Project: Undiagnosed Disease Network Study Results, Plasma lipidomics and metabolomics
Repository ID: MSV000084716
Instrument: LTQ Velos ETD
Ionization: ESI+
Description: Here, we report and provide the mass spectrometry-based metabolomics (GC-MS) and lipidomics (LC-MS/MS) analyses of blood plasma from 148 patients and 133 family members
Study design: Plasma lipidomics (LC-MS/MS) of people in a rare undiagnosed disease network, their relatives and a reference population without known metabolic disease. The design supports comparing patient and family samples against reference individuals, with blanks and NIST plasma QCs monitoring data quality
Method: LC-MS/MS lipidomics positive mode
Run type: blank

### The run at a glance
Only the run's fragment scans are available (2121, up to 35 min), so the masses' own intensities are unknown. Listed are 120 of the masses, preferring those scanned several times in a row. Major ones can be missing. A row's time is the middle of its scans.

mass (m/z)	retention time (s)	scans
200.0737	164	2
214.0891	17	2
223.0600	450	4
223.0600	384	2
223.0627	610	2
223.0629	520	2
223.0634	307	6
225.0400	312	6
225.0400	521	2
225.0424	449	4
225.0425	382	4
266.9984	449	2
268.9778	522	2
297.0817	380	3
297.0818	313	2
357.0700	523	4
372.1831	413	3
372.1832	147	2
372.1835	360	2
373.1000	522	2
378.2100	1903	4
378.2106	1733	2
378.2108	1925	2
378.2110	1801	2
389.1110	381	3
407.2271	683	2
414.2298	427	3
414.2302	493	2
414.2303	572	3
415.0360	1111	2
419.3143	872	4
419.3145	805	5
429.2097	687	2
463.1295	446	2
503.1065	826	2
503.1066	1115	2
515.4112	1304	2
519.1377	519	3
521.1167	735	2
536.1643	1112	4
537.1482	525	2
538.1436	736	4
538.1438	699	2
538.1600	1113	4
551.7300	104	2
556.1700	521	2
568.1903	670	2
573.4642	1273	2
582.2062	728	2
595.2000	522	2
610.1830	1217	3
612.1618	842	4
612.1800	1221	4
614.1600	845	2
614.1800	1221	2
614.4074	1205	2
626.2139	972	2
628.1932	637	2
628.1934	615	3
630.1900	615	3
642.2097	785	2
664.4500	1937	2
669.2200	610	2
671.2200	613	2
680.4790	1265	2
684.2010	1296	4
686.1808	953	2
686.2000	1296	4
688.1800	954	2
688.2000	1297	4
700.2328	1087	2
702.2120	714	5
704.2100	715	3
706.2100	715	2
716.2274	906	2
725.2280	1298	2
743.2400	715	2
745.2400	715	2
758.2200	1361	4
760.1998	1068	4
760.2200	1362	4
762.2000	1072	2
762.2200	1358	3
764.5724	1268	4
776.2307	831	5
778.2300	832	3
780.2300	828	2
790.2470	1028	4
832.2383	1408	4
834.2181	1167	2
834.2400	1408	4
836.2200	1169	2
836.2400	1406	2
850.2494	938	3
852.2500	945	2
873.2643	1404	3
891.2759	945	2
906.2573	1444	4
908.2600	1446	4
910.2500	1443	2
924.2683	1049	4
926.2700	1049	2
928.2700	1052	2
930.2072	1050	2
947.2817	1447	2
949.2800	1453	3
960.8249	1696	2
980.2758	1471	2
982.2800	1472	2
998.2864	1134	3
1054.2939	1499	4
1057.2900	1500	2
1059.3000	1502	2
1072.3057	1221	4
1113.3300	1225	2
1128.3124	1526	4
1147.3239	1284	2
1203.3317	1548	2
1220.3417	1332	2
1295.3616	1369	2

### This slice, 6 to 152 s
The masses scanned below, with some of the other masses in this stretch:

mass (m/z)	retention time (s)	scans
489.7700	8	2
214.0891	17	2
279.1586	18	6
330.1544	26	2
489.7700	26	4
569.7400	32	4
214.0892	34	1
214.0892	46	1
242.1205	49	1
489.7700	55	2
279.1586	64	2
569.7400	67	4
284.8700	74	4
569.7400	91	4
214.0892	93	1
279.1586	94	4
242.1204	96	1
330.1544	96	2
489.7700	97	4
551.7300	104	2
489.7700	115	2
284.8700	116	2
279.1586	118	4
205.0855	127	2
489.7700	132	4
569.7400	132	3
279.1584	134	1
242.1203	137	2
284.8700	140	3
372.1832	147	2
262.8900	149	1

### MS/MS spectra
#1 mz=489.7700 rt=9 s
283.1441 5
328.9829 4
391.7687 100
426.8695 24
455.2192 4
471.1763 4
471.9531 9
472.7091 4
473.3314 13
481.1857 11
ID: Likely inorganic or metal-containing ion. A better scan would help confirm this. Confidence 0.78.

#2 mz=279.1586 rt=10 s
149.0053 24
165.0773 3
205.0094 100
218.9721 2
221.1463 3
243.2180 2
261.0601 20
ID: Tentative composition C16H23O4+. A better scan would help confirm this. Some main peaks are unassigned, so the spectrum may be mixed.

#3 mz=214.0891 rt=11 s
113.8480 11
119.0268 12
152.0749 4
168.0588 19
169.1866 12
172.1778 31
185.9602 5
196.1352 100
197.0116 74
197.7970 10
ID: Tentative composition C10H16NO2S+. A better scan would help confirm this. Some main peaks are unassigned, so the spectrum may be mixed.

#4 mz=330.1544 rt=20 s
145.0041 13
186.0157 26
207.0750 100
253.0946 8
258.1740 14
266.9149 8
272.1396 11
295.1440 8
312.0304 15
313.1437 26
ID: Formula candidates: C15H24NO7+ 0.09. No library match.

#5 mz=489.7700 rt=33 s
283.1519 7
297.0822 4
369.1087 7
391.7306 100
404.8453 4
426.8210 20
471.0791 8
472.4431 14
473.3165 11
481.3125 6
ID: Likely inorganic or metal-containing ion. A better scan would help confirm this. Confidence 0.78.

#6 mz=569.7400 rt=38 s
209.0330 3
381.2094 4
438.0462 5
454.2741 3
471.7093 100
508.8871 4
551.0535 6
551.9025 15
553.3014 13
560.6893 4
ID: Likely inorganic or metal-containing ion. A better scan would help confirm this. Confidence 0.78.

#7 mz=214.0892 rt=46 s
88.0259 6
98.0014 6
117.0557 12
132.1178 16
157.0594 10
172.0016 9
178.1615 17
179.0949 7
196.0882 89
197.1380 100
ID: Tentative composition C10H16NO2S+. A better scan would help confirm this. Some main peaks are unassigned, so the spectrum may be mixed.

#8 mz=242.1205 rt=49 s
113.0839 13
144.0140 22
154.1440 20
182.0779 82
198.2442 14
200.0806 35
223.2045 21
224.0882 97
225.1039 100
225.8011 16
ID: Tentative composition C12H20NO2S+. A better scan would help confirm this. Some main peaks are unassigned, so the spectrum may be mixed.

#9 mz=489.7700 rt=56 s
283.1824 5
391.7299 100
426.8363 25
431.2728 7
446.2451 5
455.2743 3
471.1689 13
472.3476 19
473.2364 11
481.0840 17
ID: Likely inorganic or metal-containing ion. A better scan would help confirm this. Confidence 0.78.

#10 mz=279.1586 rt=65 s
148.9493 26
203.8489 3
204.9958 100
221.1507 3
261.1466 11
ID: Tentative composition C16H23O4+. A better scan would help confirm this. Some main peaks are unassigned, so the spectrum may be mixed.

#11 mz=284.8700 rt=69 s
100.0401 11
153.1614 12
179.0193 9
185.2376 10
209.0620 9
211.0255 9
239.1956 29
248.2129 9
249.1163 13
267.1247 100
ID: Likely inorganic or metal-containing ion. A better scan would help confirm this. Confidence 0.78.

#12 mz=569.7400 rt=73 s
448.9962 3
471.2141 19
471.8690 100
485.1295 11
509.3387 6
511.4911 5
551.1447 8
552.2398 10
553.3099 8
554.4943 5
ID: Likely inorganic or metal-containing ion. A better scan would help confirm this. Confidence 0.78.

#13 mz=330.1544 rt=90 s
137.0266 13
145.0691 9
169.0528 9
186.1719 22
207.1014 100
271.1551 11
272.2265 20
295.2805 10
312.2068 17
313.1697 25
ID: Formula candidates: C15H24NO7+ 0.14. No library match.

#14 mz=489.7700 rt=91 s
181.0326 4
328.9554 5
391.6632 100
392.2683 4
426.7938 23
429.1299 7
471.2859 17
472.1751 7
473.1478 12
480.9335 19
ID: Likely inorganic or metal-containing ion. A better scan would help confirm this. Confidence 0.78.

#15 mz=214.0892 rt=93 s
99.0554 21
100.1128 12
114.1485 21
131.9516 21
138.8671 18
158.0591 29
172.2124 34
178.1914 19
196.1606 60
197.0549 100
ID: By mass alone: 100.1128 C6H14N+. No confident formula. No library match.

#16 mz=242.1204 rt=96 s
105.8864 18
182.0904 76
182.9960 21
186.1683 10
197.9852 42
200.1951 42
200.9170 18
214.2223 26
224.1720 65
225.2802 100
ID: Tentative composition C12H20NO2S+. A better scan would help confirm this. Some main peaks are unassigned, so the spectrum may be mixed.

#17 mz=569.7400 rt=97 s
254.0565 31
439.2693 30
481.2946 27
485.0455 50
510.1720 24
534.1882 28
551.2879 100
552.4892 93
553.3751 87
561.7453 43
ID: Likely inorganic or metal-containing ion. A better scan would help confirm this. Confidence 0.78.

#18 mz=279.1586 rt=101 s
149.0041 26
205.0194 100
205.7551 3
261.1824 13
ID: Tentative composition C16H23O4+. A better scan would help confirm this. Some main peaks are unassigned, so the spectrum may be mixed.

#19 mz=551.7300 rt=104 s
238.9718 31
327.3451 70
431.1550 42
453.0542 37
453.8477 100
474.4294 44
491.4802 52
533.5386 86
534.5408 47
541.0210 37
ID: Likely inorganic or metal-containing ion. A better scan would help confirm this. Confidence 0.78.

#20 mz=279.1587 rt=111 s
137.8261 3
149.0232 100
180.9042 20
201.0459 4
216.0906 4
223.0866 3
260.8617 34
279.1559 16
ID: C16H23O4+; most likely C16H22O4 as [M+H]+. No structure assigned. Confidence 0.87. Class: Benzene and substituted derivatives.
Peaks:
  m/z 279.1559 C16H23O4+ (precursor)
  m/z 149.0232 C8H5O3+ loss of C8H18O

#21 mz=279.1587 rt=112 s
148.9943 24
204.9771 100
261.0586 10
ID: Tentative composition C16H23O4+. A better scan would help confirm this. Some main peaks are unassigned, so the spectrum may be mixed.

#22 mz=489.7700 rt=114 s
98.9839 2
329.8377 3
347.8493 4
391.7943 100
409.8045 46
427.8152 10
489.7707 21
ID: Likely inorganic or metal-containing ion. Confidence 0.80.

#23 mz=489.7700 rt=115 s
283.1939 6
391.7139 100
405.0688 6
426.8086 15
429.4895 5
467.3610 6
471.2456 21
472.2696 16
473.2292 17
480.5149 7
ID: Likely inorganic or metal-containing ion. A better scan would help confirm this. Confidence 0.78.

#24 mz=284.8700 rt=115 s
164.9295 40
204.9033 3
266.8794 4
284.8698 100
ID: Likely inorganic or metal-containing ion. Confidence 0.80.

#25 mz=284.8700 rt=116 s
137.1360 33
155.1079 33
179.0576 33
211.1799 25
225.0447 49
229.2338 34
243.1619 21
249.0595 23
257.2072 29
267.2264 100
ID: Likely inorganic or metal-containing ion. A better scan would help confirm this. Confidence 0.78.

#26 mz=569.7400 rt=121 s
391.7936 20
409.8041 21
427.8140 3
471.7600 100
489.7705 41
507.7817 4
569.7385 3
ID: Likely inorganic or metal-containing ion. Confidence 0.80.

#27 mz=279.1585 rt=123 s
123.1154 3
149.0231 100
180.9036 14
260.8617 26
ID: C16H23O4+; most likely C16H22O4 as [M+H]+. No structure assigned. Confidence 0.87.
Peaks:
  m/z 149.0231 C8H5O3+ loss of C8H18O

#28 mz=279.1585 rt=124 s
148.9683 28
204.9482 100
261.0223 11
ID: The ion is C16H23O4+. A better scan would help confirm this. Some main peaks are unassigned, so the spectrum may be mixed.

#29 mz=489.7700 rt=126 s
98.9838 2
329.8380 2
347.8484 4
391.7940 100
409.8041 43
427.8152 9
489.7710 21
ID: Likely inorganic or metal-containing ion. Confidence 0.80.

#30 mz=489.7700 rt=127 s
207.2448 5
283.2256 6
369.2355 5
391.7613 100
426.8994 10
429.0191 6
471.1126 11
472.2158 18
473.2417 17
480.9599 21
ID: Likely inorganic or metal-containing ion. A better scan would help confirm this. Confidence 0.78.

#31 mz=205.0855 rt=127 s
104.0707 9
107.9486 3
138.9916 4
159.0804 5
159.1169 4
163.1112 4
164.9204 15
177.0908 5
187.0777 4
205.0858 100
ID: Tentative composition C12H13O3+.

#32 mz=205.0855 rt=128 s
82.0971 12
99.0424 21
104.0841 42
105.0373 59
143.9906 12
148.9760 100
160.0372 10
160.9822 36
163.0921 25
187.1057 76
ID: Tentative composition C12H13O3+. A better scan would help confirm this. Some main peaks are unassigned, so the spectrum may be mixed.

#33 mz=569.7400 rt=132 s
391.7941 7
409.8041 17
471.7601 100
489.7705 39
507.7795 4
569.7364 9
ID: Likely inorganic or metal-containing ion. Confidence 0.80.

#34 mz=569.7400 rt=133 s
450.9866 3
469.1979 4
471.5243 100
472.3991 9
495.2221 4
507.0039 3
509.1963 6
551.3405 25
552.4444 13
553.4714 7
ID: Likely inorganic or metal-containing ion. A better scan would help confirm this. Confidence 0.78.

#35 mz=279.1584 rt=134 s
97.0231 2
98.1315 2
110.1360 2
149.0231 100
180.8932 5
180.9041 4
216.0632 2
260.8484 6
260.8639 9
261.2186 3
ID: C16H23O4+; most likely C16H22O4 as [M+H]+. No structure assigned. Confidence 0.86. Class: Benzene and substituted derivatives.
Peaks:
  m/z 149.0231 C8H5O3+ loss of C8H18O

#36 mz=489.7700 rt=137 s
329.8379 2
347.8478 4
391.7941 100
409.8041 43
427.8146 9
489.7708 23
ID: Likely inorganic or metal-containing ion. Confidence 0.80.

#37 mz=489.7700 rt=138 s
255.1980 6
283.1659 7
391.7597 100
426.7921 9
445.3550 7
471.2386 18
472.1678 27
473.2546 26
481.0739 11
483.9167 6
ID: Likely inorganic or metal-containing ion. A better scan would help confirm this. Confidence 0.78.

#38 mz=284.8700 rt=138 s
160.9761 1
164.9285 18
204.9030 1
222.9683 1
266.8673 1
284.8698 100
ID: Likely inorganic or metal-containing ion. Confidence 0.80.

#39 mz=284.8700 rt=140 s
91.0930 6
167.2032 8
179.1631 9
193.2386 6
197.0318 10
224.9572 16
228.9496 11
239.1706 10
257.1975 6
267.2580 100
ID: Likely inorganic or metal-containing ion. A better scan would help confirm this. Confidence 0.78.

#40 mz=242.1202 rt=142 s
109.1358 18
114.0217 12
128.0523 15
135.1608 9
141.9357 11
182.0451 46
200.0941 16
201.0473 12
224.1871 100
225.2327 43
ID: Tentative composition C12H20NO2S+. A better scan would help confirm this. Some main peaks are unassigned, so the spectrum may be mixed.

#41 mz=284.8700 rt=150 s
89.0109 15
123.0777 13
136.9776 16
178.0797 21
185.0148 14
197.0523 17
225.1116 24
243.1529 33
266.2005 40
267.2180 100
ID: Likely inorganic or metal-containing ion. A better scan would help confirm this. Confidence 0.73.

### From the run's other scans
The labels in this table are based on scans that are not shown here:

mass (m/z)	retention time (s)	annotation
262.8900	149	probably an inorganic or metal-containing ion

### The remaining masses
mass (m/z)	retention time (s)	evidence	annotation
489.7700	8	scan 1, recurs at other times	probably an inorganic or metal-containing ion (perhaps background, or a peak's tail)
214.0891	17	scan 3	tentatively C10H16NO2S+ (the spectrum may be mixed)
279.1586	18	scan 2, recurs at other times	tentatively C16H23O4+ (the spectrum may be mixed) (perhaps background, or a peak's tail)
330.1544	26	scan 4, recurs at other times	unassigned (perhaps background, or a peak's tail)
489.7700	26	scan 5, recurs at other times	probably an inorganic or metal-containing ion (perhaps background, or a peak's tail)
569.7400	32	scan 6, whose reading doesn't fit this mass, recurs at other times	unassigned (perhaps background, or a peak's tail)
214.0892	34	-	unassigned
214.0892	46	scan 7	tentatively C10H16NO2S+ (the spectrum may be mixed)
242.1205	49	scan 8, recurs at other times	tentatively C12H20NO2S+ (the spectrum may be mixed) (perhaps background, or a peak's tail)
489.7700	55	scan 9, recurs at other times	probably an inorganic or metal-containing ion (perhaps background, or a peak's tail)
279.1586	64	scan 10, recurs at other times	tentatively C16H23O4+ (the spectrum may be mixed) (perhaps background, or a peak's tail)
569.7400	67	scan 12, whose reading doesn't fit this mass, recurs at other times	unassigned (perhaps background, or a peak's tail)
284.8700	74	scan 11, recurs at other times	probably an inorganic or metal-containing ion (perhaps background, or a peak's tail)
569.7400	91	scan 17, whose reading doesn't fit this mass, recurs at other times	unassigned (perhaps background, or a peak's tail)
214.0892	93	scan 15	unassigned
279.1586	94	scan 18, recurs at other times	tentatively C16H23O4+ (the spectrum may be mixed) (perhaps background, or a peak's tail)
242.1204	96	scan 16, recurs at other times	tentatively C12H20NO2S+ (the spectrum may be mixed) (perhaps background, or a peak's tail)
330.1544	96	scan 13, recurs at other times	unassigned (perhaps background, or a peak's tail)
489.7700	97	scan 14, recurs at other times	probably an inorganic or metal-containing ion (perhaps background, or a peak's tail)
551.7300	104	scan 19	probably an inorganic or metal-containing ion
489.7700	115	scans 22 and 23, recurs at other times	probably an inorganic or metal-containing ion (perhaps background, or a peak's tail)
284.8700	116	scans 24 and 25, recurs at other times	probably an inorganic or metal-containing ion (perhaps background, or a peak's tail)
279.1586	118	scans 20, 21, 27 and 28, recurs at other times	probably C16H22O4 [M+H]+ (perhaps background, or a peak's tail)
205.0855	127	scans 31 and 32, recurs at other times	tentatively C12H13O3+ (perhaps background, or a peak's tail)
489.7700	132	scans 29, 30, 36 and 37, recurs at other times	probably an inorganic or metal-containing ion (perhaps background, or a peak's tail)
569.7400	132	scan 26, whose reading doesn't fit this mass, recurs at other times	unassigned (perhaps background, or a peak's tail)
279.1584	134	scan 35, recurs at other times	probably C16H22O4 [M+H]+ (perhaps background, or a peak's tail)
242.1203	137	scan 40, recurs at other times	tentatively C12H20NO2S+ (the spectrum may be mixed) (perhaps background, or a peak's tail)
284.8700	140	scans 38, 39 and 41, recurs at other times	probably an inorganic or metal-containing ion (perhaps background, or a peak's tail)
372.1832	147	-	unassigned